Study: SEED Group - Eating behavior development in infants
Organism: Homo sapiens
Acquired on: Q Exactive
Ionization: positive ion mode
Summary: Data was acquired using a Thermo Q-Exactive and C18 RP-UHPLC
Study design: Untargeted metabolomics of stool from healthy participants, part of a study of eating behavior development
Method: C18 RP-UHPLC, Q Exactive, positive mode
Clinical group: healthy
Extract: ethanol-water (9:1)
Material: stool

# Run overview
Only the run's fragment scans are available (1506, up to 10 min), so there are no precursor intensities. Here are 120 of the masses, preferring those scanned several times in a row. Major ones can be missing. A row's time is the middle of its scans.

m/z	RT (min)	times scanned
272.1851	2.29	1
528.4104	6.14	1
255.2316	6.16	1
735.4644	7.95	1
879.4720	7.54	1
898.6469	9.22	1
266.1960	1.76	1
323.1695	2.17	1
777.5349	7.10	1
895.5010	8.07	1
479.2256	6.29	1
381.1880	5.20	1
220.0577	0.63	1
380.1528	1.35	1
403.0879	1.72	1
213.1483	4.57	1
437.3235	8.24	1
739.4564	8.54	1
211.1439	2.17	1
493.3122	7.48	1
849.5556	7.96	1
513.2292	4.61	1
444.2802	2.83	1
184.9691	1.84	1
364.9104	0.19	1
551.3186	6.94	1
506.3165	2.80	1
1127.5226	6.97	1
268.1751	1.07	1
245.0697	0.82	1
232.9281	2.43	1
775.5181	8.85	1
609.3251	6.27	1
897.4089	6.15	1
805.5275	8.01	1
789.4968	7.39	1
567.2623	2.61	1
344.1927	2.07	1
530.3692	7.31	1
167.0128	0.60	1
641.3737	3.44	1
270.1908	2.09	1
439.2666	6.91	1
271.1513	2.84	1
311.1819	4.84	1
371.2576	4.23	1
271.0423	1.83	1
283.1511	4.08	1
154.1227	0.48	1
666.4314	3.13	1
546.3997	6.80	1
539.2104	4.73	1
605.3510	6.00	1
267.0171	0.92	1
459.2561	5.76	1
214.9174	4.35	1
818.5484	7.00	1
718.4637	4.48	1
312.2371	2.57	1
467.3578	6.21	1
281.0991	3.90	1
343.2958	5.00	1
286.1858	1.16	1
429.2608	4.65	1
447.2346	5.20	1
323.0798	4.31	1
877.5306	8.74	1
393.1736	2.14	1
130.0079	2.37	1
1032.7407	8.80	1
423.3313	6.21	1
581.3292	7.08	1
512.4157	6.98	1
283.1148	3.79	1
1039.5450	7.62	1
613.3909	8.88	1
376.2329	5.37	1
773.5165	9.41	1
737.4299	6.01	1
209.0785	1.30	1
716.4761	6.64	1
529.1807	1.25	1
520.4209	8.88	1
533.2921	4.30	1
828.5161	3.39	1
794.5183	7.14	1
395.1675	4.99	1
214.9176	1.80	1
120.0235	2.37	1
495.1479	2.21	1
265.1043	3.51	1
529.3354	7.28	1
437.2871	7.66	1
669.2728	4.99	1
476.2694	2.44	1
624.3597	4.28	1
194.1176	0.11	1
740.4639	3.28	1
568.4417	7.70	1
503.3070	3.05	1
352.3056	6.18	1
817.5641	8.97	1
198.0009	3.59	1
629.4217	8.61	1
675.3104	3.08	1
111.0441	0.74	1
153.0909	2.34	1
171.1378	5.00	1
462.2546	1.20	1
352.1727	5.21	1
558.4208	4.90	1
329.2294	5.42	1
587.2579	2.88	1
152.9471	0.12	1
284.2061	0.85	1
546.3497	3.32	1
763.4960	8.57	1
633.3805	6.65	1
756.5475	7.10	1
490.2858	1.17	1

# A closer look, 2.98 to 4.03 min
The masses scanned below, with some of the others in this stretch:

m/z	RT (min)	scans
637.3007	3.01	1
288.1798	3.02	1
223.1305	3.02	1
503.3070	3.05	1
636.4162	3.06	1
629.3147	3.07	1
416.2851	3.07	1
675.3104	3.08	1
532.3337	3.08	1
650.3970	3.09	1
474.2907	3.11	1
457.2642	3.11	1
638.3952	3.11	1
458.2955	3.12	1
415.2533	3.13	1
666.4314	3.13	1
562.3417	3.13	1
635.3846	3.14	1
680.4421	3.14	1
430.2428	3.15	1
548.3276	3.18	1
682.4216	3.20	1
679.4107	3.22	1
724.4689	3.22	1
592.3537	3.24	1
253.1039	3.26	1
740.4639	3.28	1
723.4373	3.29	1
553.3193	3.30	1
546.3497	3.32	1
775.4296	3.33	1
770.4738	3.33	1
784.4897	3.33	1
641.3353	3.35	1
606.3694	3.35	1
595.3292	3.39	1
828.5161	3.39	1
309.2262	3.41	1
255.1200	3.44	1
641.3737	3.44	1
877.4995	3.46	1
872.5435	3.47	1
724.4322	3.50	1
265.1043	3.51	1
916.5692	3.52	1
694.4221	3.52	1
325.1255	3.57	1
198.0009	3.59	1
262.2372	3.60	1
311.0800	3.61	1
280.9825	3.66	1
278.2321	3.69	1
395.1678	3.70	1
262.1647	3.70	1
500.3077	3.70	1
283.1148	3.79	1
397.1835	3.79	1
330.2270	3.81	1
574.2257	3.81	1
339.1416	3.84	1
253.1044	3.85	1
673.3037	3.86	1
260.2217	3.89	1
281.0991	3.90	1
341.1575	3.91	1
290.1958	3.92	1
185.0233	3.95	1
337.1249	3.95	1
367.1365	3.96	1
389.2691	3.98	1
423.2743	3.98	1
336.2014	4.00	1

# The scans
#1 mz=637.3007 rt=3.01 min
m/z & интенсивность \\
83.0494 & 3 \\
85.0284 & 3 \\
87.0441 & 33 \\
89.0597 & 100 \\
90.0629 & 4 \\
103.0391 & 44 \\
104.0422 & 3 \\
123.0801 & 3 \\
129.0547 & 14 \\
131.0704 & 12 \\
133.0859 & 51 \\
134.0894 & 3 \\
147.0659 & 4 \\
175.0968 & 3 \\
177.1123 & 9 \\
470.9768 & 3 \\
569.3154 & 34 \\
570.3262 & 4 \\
By mass alone: 131.0704 C6H11O3+, 129.0547 C6H9O3+, 103.0391 C4H7O3+, 89.0597 C4H9O2+, 87.0441 C4H7O2+. Often a marker: 89.0597 (polyethylene glycol unit); isomers are possible.

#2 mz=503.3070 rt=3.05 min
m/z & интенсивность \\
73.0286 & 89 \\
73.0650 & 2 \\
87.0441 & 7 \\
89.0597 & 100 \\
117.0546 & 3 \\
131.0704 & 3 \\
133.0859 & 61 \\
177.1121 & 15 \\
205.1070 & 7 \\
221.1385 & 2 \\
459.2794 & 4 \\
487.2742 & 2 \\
C22H46O12, [M+H]+: undecaethylene glycol or an isomer (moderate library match). OCCOCCOCCOCCOCCOCCOCCOCCOCCOCCOCCO.
Peak assignments:
- m/z 87.0441 C4H7O2+
- m/z 89.0597 C4H9O2+
- m/z 131.0704 C6H11O3+
- m/z 177.1121 C8H17O4+
- m/z 221.1385 C10H21O5+

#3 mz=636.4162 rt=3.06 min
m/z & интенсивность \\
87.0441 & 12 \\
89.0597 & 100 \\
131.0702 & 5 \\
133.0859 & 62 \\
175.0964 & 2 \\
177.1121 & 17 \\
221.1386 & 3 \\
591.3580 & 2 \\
Likely formula C28H58O14 ([M+NH4]+, ion C28H62NO14+). (p = 0.94).
Chance of each structure for C28H58O14 [M+NH4]+:
- CCOCCOCCOCCOCCOCCOCCOCCOCCOCCOCCOCCOCCOCCO 0.19
- OCCOCCOCCOCCOCCOCCOCCCCOCCOCCOCCOCCOCCOCCO (in silico) 0.13
- none of these 0.68
Peak assignments:
- m/z 87.0441 C4H7O2+
- m/z 89.0597 C4H9O2+
- m/z 131.0702 C6H11O3+
- m/z 177.1121 C8H17O4+

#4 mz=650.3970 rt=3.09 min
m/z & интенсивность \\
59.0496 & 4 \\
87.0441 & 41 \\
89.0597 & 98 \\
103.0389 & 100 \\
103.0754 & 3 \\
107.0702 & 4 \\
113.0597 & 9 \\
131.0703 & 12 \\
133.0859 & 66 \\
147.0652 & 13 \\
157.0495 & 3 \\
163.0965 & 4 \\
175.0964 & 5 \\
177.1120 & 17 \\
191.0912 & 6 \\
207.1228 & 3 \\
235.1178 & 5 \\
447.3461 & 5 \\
Likely formula C28H56O15 ([M+NH4]+, ion C28H60NO15+). (p = 0.99).
Chance of each structure for C28H56O15 [M+NH4]+:
- CCOC(=O)COCCOCCOCCOCCOCCOCCOCCOCCOCCOCCOCCOCCO (in silico) 0.06
- COC(=O)CCOCCOCCOCCOCCOCCOCCOCCOCCOCCOCCOCCOCCO 0.04
- none of these 0.90
Peak assignments:
- m/z 87.0441 C4H7O2+
- m/z 89.0597 C4H9O2+
- m/z 103.0389 C4H7O3+
- m/z 107.0702 C4H11O3+
- m/z 113.0597 C6H9O2+
- m/z 131.0703 C6H11O3+
- m/z 147.0652 C6H11O4+
- m/z 175.0964 C8H15O4+
- m/z 177.1120 C8H17O4+
- m/z 191.0912 C8H15O5+
- m/z 235.1178 C10H19O6+

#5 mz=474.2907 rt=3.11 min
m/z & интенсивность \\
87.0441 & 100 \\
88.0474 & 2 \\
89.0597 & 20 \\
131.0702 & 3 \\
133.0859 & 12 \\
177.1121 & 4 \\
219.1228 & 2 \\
Likely formula C20H40O11 ([M+NH4]+, ion C20H44NO11+). (p = 1.00).
Chance of each structure for C20H40O11 [M+NH4]+:
- CC(=O)OCCOCCOCCOCCOCCOCCOCCOCCOCCO (in silico) 0.23
- none of these 0.77
Peak assignments:
- m/z 87.0441 C4H7O2+
- m/z 89.0597 C4H9O2+

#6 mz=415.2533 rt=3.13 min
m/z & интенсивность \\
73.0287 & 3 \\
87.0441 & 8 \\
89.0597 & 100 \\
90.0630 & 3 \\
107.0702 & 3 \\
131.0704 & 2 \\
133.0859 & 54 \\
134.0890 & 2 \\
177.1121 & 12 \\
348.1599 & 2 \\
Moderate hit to Nonaethylene glycol, OCCOCCOCCOCCOCCOCCOCCOCCOCCO; C18H38O10 as [M+H]+. The formula is firmer than the structure.
Peak assignments:
- m/z 87.0441 C4H7O2+
- m/z 89.0597 C4H9O2+
- m/z 107.0702 C4H11O3+
- m/z 131.0704 C6H11O3+
- m/z 177.1121 C8H17O4+

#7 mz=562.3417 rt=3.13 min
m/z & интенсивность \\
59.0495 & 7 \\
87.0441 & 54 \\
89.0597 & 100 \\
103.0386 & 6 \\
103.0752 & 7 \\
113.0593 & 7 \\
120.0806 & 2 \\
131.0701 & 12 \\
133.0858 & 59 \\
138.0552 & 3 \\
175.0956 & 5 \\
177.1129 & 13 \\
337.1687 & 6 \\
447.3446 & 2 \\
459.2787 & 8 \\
Likely formula C24H48O13 ([M+NH4]+, ion C24H52NO13+). (p = 0.93).
Chance of each structure for C24H48O13 [M+NH4]+:
- COC(=O)CCOCCOCCOCCOCCOCCOCCOCCOCCOCCOCCO 0.40
- O=C(O)CCCOCCOCCOCCOCCOCCOCCOCCOCCOCCOCCO (in silico) 0.04
- none of these 0.56
Peak assignments:
- m/z 59.0495 C3H7O+
- m/z 87.0441 C4H7O2+
- m/z 89.0597 C4H9O2+
- m/z 103.0386 C4H7O3+
- m/z 103.0752 C5H11O2+
- m/z 113.0593 C6H9O2+
- m/z 131.0701 C6H11O3+
- m/z 175.0956 C8H15O4+
- m/z 177.1129 C8H17O4+
- m/z 459.2787 C20H43O11+ loss of C4H9NO2

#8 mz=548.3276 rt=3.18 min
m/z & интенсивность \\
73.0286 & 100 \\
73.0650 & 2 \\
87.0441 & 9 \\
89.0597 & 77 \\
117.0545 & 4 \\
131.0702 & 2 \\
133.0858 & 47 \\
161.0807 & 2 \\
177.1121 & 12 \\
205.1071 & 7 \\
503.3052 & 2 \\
Likely formula C23H46O13 ([M+NH4]+, ion C23H50NO13+). (p = 0.88).
Chance of each structure for C23H46O13 [M+NH4]+:
- O=COCCOCCOCCOCCOCCOCCOCCOCCOCCOCCOCCO (in silico) 0.20
- none of these 0.80
Peak assignments:
- m/z 73.0286 C3H5O2+
- m/z 87.0441 C4H7O2+
- m/z 89.0597 C4H9O2+
- m/z 117.0545 C5H9O3+
- m/z 177.1121 C8H17O4+
- m/z 205.1071 C9H17O5+

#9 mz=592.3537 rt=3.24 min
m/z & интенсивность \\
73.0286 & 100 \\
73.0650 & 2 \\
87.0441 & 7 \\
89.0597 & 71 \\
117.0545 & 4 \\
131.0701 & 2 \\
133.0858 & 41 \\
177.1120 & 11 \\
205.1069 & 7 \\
Likely formula C25H50O14 ([M+NH4]+, ion C25H54NO14+). (p = 0.98).
Chance of each structure for C25H50O14 [M+NH4]+:
- O=COCCOCCOCCOCCOCCOCCOCCOCCOCCOCCOCCOCCO (in silico) 0.19
- COC(=O)COCCOCCOCCOCCOCCOCCOCCOCCOCCOCCOCCO 0.05
- O=C(O)CCOCCOCCOCCOCCOCCOCCOCCOCCOCCOCCOCCO 0.04
- none of these 0.72
Peak assignments:
- m/z 73.0286 C3H5O2+
- m/z 87.0441 C4H7O2+
- m/z 89.0597 C4H9O2+
- m/z 177.1120 C8H17O4+
- m/z 205.1069 C9H17O5+

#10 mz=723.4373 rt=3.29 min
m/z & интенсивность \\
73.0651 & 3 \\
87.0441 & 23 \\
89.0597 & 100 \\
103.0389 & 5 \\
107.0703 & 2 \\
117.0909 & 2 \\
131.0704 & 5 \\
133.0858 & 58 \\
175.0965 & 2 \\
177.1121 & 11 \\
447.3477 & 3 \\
Best structure, with high confidence: HO-PEG16-OH, OCCOCCOCCOCCOCCOCCOCCOCCOCCOCCOCCOCCOCCOCCOCCOCCO (C32H66O17, [M+H]+). (p = 0.95).
Chance of each structure for C32H66O17 [M+H]+:
- HO-PEG16-OH, OCCOCCOCCOCCOCCOCCOCCOCCOCCOCCOCCOCCOCCOCCOCCOCCO 0.95
- none of these 0.05
Peak assignments:
- m/z 87.0441 C4H7O2+
- m/z 89.0597 C4H9O2+
- m/z 103.0389 C4H7O3+
- m/z 131.0704 C6H11O3+
- m/z 177.1121 C8H17O4+

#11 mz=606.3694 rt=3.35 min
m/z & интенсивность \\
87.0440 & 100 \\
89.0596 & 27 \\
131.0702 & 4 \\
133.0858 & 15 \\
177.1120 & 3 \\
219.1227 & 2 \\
Likely formula C26H52O14 ([M+NH4]+, ion C26H56NO14+). (p = 1.00).
Chance of each structure for C26H52O14 [M+NH4]+:
- CC(=O)OCCOCCOCCOCCOCCOCCOCCOCCOCCOCCOCCOCCO (in silico) 0.23
- none of these 0.77
Peak assignments:
- m/z 87.0440 C4H7O2+
- m/z 89.0596 C4H9O2+

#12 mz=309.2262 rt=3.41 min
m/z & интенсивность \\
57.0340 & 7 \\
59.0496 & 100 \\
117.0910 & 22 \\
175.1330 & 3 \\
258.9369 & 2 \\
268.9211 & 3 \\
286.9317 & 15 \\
Likely formula C15H32O6 ([M+H]+, ion C15H33O6+). (p = 0.98). Class: Organooxygen compounds.
Chance of each structure for C15H32O6 [M+H]+:
- PPG (5), CC(O)COC(C)COC(C)COC(C)COC(C)CO 0.28
- CC(O)COCC(C)OC(C)COCC(C)OC(C)CO 0.08
- CC(O)COC(C)COCC(C)OCC(C)OCC(C)O 0.04
- OCCCOCCCOCCCOCCCOCCCO 0.03
- none of these 0.57
Peak assignments:
- m/z 57.0340 C3H5O+
- m/z 59.0496 C3H7O+
- m/z 117.0910 C6H13O2+ loss of C9H20O4

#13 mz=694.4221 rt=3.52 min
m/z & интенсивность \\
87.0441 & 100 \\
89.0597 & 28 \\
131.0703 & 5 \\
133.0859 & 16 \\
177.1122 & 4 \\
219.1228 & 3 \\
Likely formula C30H60O16 ([M+NH4]+, ion C30H64NO16+). (p = 0.98). Class: Organooxygen compounds.
Chance of each structure for C30H60O16 [M+NH4]+:
- CC(=O)OCCOCCOCCOCCOCCOCCOCCOCCOCCOCCOCCOCCOCCOCCO (in silico) 0.18
- none of these 0.82
Peak assignments:
- m/z 87.0441 C4H7O2+
- m/z 89.0597 C4H9O2+
- m/z 131.0703 C6H11O3+

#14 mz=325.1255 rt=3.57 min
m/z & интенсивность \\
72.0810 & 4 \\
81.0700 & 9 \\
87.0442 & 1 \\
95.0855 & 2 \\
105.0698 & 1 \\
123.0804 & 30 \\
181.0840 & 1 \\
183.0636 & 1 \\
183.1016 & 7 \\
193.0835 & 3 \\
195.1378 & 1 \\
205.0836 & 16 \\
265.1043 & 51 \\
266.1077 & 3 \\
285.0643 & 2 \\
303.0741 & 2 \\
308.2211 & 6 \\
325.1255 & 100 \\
Likely formula C14H22O7 ([M+Na]+, ion C14H22NaO7+). (p = 0.98).
Chance of each structure for C14H22O7 [M+Na]+:
- (5,6-diacetyloxy-3,4-dimethyloxan-2-yl)methyl acetate, CC(=O)OCC1OC(OC(C)=O)C(OC(C)=O)C(C)C1C 0.19
- CC(=O)OCC(OC(C)=O)C1CCC(C(C)OC(C)=O)O1 0.07
- (3,6-diacetyloxy-4,5-dimethyloxan-2-yl)methyl acetate, CC(=O)OCC1OC(OC(C)=O)C(C)C(C)C1OC(C)=O 0.06
- (3,4-diacetyloxy-5,6-dimethyloxan-2-yl)methyl acetate, CC(=O)OCC1OC(C)C(C)C(OC(C)=O)C1OC(C)=O 0.05
- (3,5-diacetyloxy-4,6-dimethyloxan-2-yl)methyl acetate, CC(=O)OCC1OC(C)C(OC(C)=O)C(C)C1OC(C)=O 0.05
- none of these 0.58
Peak assignments:
- m/z 81.0700 C6H9+
- m/z 123.0804 C8H11O+
- m/z 183.1016 C10H15O3+ loss of C4H7NaO4
- m/z 193.0835 C9H14NaO3+ loss of C5H8O4
- m/z 205.0836 C10H14NaO3+ loss of C4H8O4
- m/z 265.1043 C12H18NaO5+ loss of C2H4O2
- m/z 325.1255 C14H22NaO7+ (precursor)

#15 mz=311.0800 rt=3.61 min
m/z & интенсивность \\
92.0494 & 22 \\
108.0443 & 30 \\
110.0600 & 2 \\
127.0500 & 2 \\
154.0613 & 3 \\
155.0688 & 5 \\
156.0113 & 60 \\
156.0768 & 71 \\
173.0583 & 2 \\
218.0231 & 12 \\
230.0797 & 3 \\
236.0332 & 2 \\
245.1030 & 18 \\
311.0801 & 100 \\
Level 2: Sulfadimethoxine | C12H14N4O4S | [M+H]+ | COc1cc(NS(=O)(=O)c2ccc(N)cc2)nc(OC)n1 Could also be Sulfadoxine (COc1ncnc(NS(=O)(=O)c2ccc(N)cc2)c1OC).
Peak assignments:
- m/z 92.0494 C6H6N+
- m/z 108.0443 C6H6NO+
- m/z 110.0600 C6H8NO+
- m/z 127.0500 C5H7N2O2+ loss of C7H8N2O2S
- m/z 154.0613 C6H8N3O2+ loss of C6H7NO2S
- m/z 156.0113 C6H6NO2S+ loss of C6H9N3O2
- m/z 156.0768 C6H10N3O2+ loss of C6H5NO2S
- m/z 218.0231 C6H8N3O4S+ loss of C6H7N
- m/z 245.1030 C12H13N4O2+ loss of H2O2S
- m/z 311.0801 C12H15N4O4S+ (precursor)

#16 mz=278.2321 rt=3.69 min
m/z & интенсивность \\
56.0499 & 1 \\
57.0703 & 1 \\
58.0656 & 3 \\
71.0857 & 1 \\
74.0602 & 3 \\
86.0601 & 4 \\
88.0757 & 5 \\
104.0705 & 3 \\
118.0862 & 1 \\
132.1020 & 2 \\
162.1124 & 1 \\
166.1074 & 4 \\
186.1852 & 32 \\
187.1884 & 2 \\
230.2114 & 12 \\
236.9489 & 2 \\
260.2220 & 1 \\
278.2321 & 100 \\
The ion is C14H32NO4+. (p = 0.97).
Peak assignments:
- m/z 56.0499 C3H6N+
- m/z 58.0656 C3H8N+
- m/z 74.0602 C3H8NO+
- m/z 86.0601 C4H8NO+
- m/z 88.0757 C4H10NO+ loss of C10H22O3
- m/z 104.0705 C4H10NO2+ loss of C10H22O2
- m/z 132.1020 C6H14NO2+ loss of C8H18O2
- m/z 166.1074 C6H16NO4+ loss of C8H16
- m/z 186.1852 C11H24NO+ loss of C3H8O3
- m/z 230.2114 C13H28NO2+ loss of CH4O2
- m/z 260.2220 C14H30NO3+ loss of H2O
- m/z 278.2321 C14H32NO4+ (precursor)

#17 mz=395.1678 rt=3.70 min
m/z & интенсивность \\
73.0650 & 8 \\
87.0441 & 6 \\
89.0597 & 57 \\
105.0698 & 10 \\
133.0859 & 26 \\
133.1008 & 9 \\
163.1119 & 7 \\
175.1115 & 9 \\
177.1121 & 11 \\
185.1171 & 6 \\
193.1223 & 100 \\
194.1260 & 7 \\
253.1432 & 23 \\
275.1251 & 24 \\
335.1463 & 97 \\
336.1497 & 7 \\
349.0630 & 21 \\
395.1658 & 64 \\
Likely formula C18H28O8 ([M+Na]+, ion C18H28NaO8+). (p = 0.95).
Peak assignments:
- m/z 73.0650 C4H9O+
- m/z 87.0441 C4H7O2+
- m/z 89.0597 C4H9O2+
- m/z 105.0698 C8H9+
- m/z 163.1119 C11H15O+
- m/z 175.1115 C12H15O+
- m/z 177.1121 C8H17O4+
- m/z 185.1171 C10H17O3+
- m/z 193.1223 C12H17O2+
- m/z 253.1432 C14H21O4+ loss of C4H7NaO4
- m/z 275.1251 C14H20NaO4+ loss of C4H8O4
- m/z 335.1463 C16H24NaO6+ loss of C2H4O2
- m/z 395.1658 C18H28NaO8+ (precursor)

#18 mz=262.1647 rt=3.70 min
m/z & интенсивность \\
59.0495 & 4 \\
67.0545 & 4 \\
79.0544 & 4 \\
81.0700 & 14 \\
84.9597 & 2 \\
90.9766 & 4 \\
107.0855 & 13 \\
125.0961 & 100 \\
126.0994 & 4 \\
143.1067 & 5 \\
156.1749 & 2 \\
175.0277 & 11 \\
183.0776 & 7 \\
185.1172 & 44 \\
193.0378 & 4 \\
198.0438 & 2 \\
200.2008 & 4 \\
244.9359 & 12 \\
Likely formula C12H20O5 ([M+NH4]+, ion C12H24NO5+). (p = 0.98).
Chance of each structure for C12H20O5 [M+NH4]+:
- (4-acetyloxy-3,6-dimethyloxan-2-yl)methyl acetate, CC(=O)OCC1OC(C)CC(OC(C)=O)C1C 0.05
- [(3S,4R)-6-acetyloxy-3,4-dimethyloxan-2-yl]methyl acetate, CC(=O)OCC1OC(OC(C)=O)CC(C)C1C 0.05
- [(4S,5R)-2-acetyloxy-4,5,6-trimethyloxan-3-yl] acetate, CC(=O)OC1OC(C)C(C)C(C)C1OC(C)=O 0.04
- none of these 0.86
Peak assignments:
- m/z 67.0545 C5H7+ loss of C7H17NO5
- m/z 81.0700 C6H9+ loss of C6H15NO5
- m/z 107.0855 C8H11+
- m/z 125.0961 C8H13O+ loss of C4H11NO4
- m/z 143.1067 C8H15O2+ loss of C4H9NO3
- m/z 185.1172 C10H17O3+ loss of C2H7NO2

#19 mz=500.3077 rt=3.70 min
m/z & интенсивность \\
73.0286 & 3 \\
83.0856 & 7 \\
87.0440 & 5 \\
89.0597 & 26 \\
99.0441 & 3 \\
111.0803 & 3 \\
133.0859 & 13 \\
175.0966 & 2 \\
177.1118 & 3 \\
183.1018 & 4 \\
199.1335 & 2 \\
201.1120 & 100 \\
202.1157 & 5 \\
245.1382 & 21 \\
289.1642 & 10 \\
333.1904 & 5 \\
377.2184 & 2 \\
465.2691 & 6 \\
Likely formula C22H42O11 ([M+NH4]+, ion C22H46NO11+). (p = 0.96).
Peak assignments:
- m/z 83.0856 C6H11+
- m/z 87.0440 C4H7O2+
- m/z 89.0597 C4H9O2+
- m/z 183.1018 C10H15O3+
- m/z 201.1120 C10H17O4+
- m/z 245.1382 C12H21O5+
- m/z 465.2691 C22H41O10+ loss of H2O + NH3

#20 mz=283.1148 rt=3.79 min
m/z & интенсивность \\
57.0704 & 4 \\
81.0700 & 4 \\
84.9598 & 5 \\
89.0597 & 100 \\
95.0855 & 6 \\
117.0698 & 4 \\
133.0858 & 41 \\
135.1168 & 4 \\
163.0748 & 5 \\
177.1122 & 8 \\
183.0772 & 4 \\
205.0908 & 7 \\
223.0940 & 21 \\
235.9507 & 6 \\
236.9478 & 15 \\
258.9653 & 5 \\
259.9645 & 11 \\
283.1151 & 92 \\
Likely formula C12H20O6 ([M+Na]+, ion C12H20NaO6+). (p = 0.85).
Peak assignments:
- m/z 89.0597 C4H9O2+ loss of C8H11NaO4
- m/z 95.0855 C7H11+ loss of C5H9NaO6
- m/z 117.0698 C9H9+
- m/z 163.0748 C10H11O2+
- m/z 177.1122 C8H17O4+ loss of C4H3NaO2
- m/z 223.0940 C10H16NaO4+ loss of C2H4O2
- m/z 283.1151 C12H20NaO6+ (precursor)

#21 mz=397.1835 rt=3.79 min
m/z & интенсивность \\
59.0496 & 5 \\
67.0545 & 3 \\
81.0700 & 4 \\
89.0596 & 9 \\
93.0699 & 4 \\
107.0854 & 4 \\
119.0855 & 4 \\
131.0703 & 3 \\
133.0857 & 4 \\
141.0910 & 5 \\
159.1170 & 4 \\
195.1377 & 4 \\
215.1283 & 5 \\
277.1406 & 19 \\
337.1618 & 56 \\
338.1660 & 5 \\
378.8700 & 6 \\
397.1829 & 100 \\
Likely formula C18H30O8 ([M+Na]+, ion C18H30NaO8+). (p = 0.98).
Peak assignments:
- m/z 59.0496 C3H7O+
- m/z 67.0545 C5H7+
- m/z 81.0700 C6H9+
- m/z 89.0596 C4H9O2+
- m/z 93.0699 C7H9+
- m/z 107.0854 C8H11+
- m/z 119.0855 C9H11+
- m/z 131.0703 C6H11O3+
- m/z 141.0910 C8H13O2+
- m/z 159.1170 C12H15+
- m/z 195.1377 C12H19O2+
- m/z 215.1283 C11H19O4+ loss of C7H11NaO4
- m/z 277.1406 C14H22NaO4+ loss of C4H8O4
- m/z 337.1618 C16H26NaO6+ loss of C2H4O2
- m/z 397.1829 C18H30NaO8+ (precursor)

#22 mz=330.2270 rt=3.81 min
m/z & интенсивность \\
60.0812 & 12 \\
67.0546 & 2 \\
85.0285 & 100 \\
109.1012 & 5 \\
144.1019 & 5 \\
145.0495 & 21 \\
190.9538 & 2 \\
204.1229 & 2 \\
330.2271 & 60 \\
CAR 10:1;O, C17H31NO5, [M+H]+; acylcarnitine by its class-specific fragments. The places of the oxygens and of any double bond are not determined.
Peak assignments:
- m/z 60.0812 C3H10N+
- m/z 85.0285 C4H5O2+
- m/z 109.1012 C8H13+
- m/z 144.1019 C7H14NO2+ loss of C10H18O3
- m/z 145.0495 C6H9O4+ loss of C11H23NO
- m/z 330.2271 C17H32NO5+ (precursor)

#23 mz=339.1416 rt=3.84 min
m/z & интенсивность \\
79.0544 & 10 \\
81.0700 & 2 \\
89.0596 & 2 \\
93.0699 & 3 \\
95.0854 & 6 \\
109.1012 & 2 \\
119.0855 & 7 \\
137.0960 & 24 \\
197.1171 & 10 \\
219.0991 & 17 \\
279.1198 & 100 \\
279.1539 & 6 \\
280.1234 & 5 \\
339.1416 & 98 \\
Likely formula C15H24O7 ([M+Na]+, ion C15H24NaO7+). (p = 0.97).
Chance of each structure for C15H24O7 [M+Na]+:
- CC(=O)OCC(OC(C)=O)C1(C)CCC(C(C)OC(C)=O)O1 0.09
- CC(=O)OC(C)C1OC(OC(C)=O)C(OC(C)=O)C(C)C1C 0.08
- CC(=O)OCC1CC(C)C(OC(C)=O)C(OC(C)=O)C(C)O1 0.07
- CCC1OC(COC(C)=O)C(OC(C)=O)C(C)C1OC(C)=O 0.04
- none of these 0.72
Peak assignments:
- m/z 79.0544 C6H7+
- m/z 95.0854 C7H11+
- m/z 119.0855 C9H11+
- m/z 137.0960 C9H13O+
- m/z 197.1171 C11H17O3+ loss of C4H7NaO4
- m/z 219.0991 C11H16NaO3+ loss of C4H8O4
- m/z 279.1198 C13H20NaO5+ loss of C2H4O2
- m/z 339.1416 C15H24NaO7+ (precursor)

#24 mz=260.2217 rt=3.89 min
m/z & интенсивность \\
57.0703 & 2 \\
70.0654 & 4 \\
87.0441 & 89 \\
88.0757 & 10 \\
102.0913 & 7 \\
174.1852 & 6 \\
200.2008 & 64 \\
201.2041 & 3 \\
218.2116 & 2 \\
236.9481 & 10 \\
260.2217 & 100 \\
Likely formula C14H29NO3 ([M+H]+, ion C14H30NO3+). (p = 0.90).
Chance of each structure for C14H29NO3 [M+H]+:
- CCCCCCCCN(CCO)CCOC(C)=O (in silico) 0.15
- none of these 0.85
Peak assignments:
- m/z 87.0441 C4H7O2+ loss of C10H23NO
- m/z 88.0757 C4H10NO+ loss of C10H20O2
- m/z 102.0913 C5H12NO+ loss of C9H18O2
- m/z 174.1852 C10H24NO+ loss of C4H6O2
- m/z 200.2008 C12H26NO+ loss of C2H4O2
- m/z 260.2217 C14H30NO3+ (precursor)

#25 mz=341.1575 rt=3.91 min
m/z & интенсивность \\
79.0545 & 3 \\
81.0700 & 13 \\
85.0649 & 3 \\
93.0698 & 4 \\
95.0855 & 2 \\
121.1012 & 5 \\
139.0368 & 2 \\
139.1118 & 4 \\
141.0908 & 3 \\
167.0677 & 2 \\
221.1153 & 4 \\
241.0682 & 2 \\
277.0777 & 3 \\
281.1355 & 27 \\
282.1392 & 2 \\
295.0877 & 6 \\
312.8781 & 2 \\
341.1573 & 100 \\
Likely formula C15H26O7 ([M+Na]+, ion C15H26NaO7+). (p = 0.95).
Peak assignments:
- m/z 79.0545 C6H7+
- m/z 81.0700 C6H9+
- m/z 85.0649 C5H9O+
- m/z 93.0698 C7H9+
- m/z 95.0855 C7H11+
- m/z 121.1012 C9H13+
- m/z 139.0368 C5H8NaO3+
- m/z 139.1118 C9H15O+
- m/z 141.0908 C8H13O2+
- m/z 167.0677 C7H12NaO3+ loss of C8H14O4
- m/z 221.1153 C11H18NaO3+ loss of C4H8O4
- m/z 241.0682 C9H14NaO6+ loss of C6H12O
- m/z 281.1355 C13H22NaO5+ loss of C2H4O2
- m/z 341.1573 C15H26NaO7+ (precursor)

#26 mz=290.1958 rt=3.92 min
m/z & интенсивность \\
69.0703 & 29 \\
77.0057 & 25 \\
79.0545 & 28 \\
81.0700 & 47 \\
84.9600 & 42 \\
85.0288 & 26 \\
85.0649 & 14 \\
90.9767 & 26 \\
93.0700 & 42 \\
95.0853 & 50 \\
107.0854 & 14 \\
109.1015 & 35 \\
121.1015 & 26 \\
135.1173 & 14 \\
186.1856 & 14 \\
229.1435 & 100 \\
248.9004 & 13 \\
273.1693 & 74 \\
The ion is C14H28NO5+. (p = 0.91).
Peak assignments:
- m/z 69.0703 C5H9+
- m/z 79.0545 C6H7+
- m/z 81.0700 C6H9+
- m/z 85.0288 C4H5O2+
- m/z 85.0649 C5H9O+
- m/z 93.0700 C7H9+
- m/z 95.0853 C7H11+ loss of C7H17NO5
- m/z 107.0854 C8H11+
- m/z 109.1015 C8H13+ loss of C6H15NO5
- m/z 121.1015 C9H13+
- m/z 135.1173 C10H15+
- m/z 186.1856 C11H24NO+ loss of C3H4O4
- m/z 229.1435 C12H21O4+ loss of C2H7NO
- m/z 273.1693 C14H25O5+ loss of NH3

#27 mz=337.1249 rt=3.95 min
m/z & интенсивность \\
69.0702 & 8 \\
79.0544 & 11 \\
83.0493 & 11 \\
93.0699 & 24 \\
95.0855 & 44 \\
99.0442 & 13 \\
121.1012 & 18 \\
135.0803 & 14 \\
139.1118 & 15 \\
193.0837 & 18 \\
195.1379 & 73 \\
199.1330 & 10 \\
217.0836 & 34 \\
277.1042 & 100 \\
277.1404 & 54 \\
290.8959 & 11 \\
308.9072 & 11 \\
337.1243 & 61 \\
Likely formula C15H22O7 ([M+Na]+, ion C15H22NaO7+). (p = 0.93).
Peak assignments:
- m/z 69.0702 C5H9+
- m/z 79.0544 C6H7+
- m/z 83.0493 C5H7O+
- m/z 93.0699 C7H9+
- m/z 95.0855 C7H11+
- m/z 99.0442 C5H7O2+
- m/z 121.1012 C9H13+
- m/z 135.0803 C9H11O+
- m/z 139.1118 C9H15O+ loss of C6H7NaO6
- m/z 193.0837 C9H14NaO3+ loss of C6H8O4
- m/z 195.1379 C12H19O2+ loss of C3H3NaO5
- m/z 199.1330 C11H19O3+ loss of C4H3NaO4
- m/z 217.0836 C11H14NaO3+ loss of C4H8O4
- m/z 277.1042 C13H18NaO5+ loss of C2H4O2
- m/z 337.1243 C15H22NaO7+ (precursor)

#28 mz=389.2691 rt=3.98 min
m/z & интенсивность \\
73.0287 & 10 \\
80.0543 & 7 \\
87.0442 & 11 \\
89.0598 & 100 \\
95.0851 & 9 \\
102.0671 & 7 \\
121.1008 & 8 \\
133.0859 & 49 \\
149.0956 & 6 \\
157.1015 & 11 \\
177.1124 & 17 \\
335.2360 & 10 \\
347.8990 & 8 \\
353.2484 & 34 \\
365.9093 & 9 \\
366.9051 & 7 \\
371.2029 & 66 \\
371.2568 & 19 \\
The ion is C24H37O4+. (p = 0.99).
Peak assignments:
- m/z 73.0287 C3H5O2+
- m/z 87.0442 C4H7O2+
- m/z 95.0851 C7H11+
- m/z 121.1008 C9H13+
- m/z 149.0956 C10H13O+
- m/z 157.1015 C12H13+
- m/z 335.2360 C24H31O+ loss of 3 H2O
- m/z 353.2484 C24H33O2+ loss of 2 H2O
- m/z 371.2568 C24H35O3+ loss of H2O

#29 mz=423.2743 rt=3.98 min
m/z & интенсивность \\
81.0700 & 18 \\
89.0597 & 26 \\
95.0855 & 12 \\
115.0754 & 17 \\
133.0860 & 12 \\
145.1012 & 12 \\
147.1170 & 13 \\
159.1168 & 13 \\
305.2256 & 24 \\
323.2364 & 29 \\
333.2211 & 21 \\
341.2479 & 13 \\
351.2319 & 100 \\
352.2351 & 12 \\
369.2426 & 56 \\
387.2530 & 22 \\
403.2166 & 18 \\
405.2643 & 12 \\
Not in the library, but it fragments like 3a-7,12-diketo-cholanic-acid (CC(CCC(=O)O)C1CCC2C3C(=O)CC4CC(O)CCC4(C)C3CC(=O)C12C) offset by +18.0106 = +H2O. Ion formula C24H39O6+. Treat the relationship as a lead only.
Peak assignments:
- m/z 95.0855 C7H11+
- m/z 145.1012 C11H13+
- m/z 147.1170 C11H15+
- m/z 159.1168 C12H15+
- m/z 305.2256 C23H29+
- m/z 323.2364 C23H31O+
- m/z 333.2211 C24H29O+
- m/z 341.2479 C23H33O2+
- m/z 351.2319 C24H31O2+
- m/z 369.2426 C24H33O3+ loss of 3 H2O
- m/z 387.2530 C24H35O4+ loss of 2 H2O
- m/z 405.2643 C24H37O5+ loss of H2O

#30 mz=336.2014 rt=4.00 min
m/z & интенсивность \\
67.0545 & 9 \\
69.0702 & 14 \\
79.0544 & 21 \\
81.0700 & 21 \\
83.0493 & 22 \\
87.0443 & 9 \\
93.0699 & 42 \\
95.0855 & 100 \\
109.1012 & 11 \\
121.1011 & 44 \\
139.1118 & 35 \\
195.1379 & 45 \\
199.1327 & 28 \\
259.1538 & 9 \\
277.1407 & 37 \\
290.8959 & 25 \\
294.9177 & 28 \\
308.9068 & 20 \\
Comes out with scan 25, and together they fit one molecule, C15H26O7, as [M+Na]+ there and [M+NH4]+ here. The ion is then C15H30NO7+.
Peak assignments:
- m/z 67.0545 C5H7+
- m/z 69.0702 C5H9+
- m/z 79.0544 C6H7+
- m/z 81.0700 C6H9+
- m/z 83.0493 C5H7O+
- m/z 87.0443 C4H7O2+
- m/z 93.0699 C7H9+
- m/z 95.0855 C7H11+
- m/z 109.1012 C8H13+
- m/z 121.1011 C9H13+
- m/z 139.1118 C9H15O+ loss of C6H15NO6
- m/z 195.1379 C12H19O2+
- m/z 199.1327 C11H19O3+ loss of C4H11NO4
- m/z 259.1538 C13H23O5+ loss of C2H7NO2

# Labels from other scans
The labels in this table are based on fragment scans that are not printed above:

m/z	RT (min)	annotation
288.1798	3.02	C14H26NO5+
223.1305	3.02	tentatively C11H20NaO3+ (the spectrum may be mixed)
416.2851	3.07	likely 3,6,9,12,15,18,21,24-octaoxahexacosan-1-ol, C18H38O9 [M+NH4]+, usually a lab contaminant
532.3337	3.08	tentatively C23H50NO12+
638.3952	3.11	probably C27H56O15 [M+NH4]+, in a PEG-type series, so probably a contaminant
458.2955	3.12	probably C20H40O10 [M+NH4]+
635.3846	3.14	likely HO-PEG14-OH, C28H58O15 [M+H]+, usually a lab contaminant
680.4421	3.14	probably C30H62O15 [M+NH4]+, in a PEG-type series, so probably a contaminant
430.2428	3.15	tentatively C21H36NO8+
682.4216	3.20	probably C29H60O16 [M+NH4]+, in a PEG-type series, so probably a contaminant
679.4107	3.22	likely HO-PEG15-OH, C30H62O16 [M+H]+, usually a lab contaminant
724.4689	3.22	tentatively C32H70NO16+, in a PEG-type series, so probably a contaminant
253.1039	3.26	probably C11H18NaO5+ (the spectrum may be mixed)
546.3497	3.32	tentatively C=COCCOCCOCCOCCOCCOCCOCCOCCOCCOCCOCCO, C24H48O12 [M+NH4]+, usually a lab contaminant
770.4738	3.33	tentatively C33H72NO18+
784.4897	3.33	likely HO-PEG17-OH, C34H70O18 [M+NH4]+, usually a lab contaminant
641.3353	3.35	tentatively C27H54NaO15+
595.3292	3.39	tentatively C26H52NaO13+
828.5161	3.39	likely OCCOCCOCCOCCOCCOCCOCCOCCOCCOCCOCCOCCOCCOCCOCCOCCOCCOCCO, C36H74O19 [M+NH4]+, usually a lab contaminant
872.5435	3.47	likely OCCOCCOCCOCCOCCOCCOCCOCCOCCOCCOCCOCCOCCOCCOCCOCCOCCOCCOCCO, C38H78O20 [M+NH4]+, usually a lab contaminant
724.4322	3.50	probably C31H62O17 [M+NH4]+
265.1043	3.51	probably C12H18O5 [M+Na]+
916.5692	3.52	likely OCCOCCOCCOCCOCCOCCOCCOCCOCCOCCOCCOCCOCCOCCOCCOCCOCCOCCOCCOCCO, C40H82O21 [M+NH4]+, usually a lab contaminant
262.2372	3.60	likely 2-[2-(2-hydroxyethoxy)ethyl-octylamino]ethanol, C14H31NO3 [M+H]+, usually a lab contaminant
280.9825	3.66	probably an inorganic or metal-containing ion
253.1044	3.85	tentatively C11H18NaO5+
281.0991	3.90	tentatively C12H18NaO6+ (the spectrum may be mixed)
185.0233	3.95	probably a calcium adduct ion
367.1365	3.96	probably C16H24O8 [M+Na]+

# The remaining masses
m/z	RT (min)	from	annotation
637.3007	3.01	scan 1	unassigned
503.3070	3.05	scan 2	tentatively undecaethylene glycol or an isomer, C22H46O12 [M+H]+, usually a lab contaminant
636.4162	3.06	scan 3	probably C28H58O14 [M+NH4]+, in a PEG-type series, so probably a contaminant
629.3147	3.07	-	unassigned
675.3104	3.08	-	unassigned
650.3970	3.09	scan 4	probably C28H56O15 [M+NH4]+
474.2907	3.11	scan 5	probably C20H40O11 [M+NH4]+
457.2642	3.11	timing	probably [M+H]+ of the molecule that gives 474.2907 (C20H40O11)
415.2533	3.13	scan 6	tentatively Nonaethylene glycol or an isomer, C18H38O10 [M+H]+, usually a lab contaminant
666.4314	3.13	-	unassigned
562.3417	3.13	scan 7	probably C24H48O13 [M+NH4]+
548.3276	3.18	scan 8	probably C23H46O13 [M+NH4]+
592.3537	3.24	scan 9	probably C25H50O14 [M+NH4]+
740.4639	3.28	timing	probably [M+NH4]+ of the molecule that gives 723.4373 (HO-PEG16-OH), usually a lab contaminant
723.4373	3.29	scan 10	HO-PEG16-OH, C32H66O17 [M+H]+, usually a lab contaminant
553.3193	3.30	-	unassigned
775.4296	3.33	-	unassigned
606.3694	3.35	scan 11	probably C26H52O14 [M+NH4]+
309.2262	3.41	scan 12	probably C15H32O6 [M+H]+
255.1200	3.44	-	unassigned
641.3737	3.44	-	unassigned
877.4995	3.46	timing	probably [M+Na]+ of the molecule that gives 872.5435 (C38H78O20), usually a lab contaminant
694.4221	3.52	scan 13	probably C30H60O16 [M+NH4]+
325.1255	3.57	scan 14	probably C14H22O7 [M+Na]+
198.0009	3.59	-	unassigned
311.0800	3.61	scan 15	putatively Sulfadimethoxine or an isomer, C12H14N4O4S [M+H]+, often an added standard
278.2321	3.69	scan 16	C14H32NO4+
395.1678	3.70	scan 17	probably C18H28O8 [M+Na]+
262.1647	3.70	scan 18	probably C12H20O5 [M+NH4]+
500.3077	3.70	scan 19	probably C22H42O11 [M+NH4]+
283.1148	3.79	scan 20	probably C12H20O6 [M+Na]+
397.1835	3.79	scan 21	probably C18H30O8 [M+Na]+
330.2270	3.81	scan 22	CAR 10:1;O, C17H31NO5 [M+H]+
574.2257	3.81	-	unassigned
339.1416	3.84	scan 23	probably C15H24O7 [M+Na]+
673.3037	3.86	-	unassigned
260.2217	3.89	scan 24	probably C14H29NO3 [M+H]+
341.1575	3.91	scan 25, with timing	probably [M+Na]+ of the molecule that gives 336.2014 (C15H26O7)
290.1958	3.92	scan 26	C14H28NO5+
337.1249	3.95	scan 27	probably C15H22O7 [M+Na]+
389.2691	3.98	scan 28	C24H37O4+
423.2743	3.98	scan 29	C24H39O6+
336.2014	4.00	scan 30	probably C15H26O7 [M+NH4]+

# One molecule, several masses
- At 3.11 min, 2 masses probably come from one molecule, C20H40O11: 474.2907 [M+NH4]+ and 457.2642 [M+H]+.
- At 3.29 min, 2 masses probably come from one molecule, HO-PEG16-OH (C32H66O17), usually a lab contaminant: 723.4373 [M+H]+ and 740.4639 [M+NH4]+.
- At 3.47 min, 2 masses probably come from one molecule, likely OCCOCCOCCOCCOCCOCCOCCOCCOCCOCCOCCOCCOCCOCCOCCOCCOCCOCCOCCO (C38H78O20), usually a lab contaminant: 872.5435 [M+NH4]+ and 877.4995 [M+Na]+.
- At 4.00 min, 2 masses probably come from one molecule, C15H26O7: 336.2014 [M+NH4]+ and 341.1575 [M+Na]+.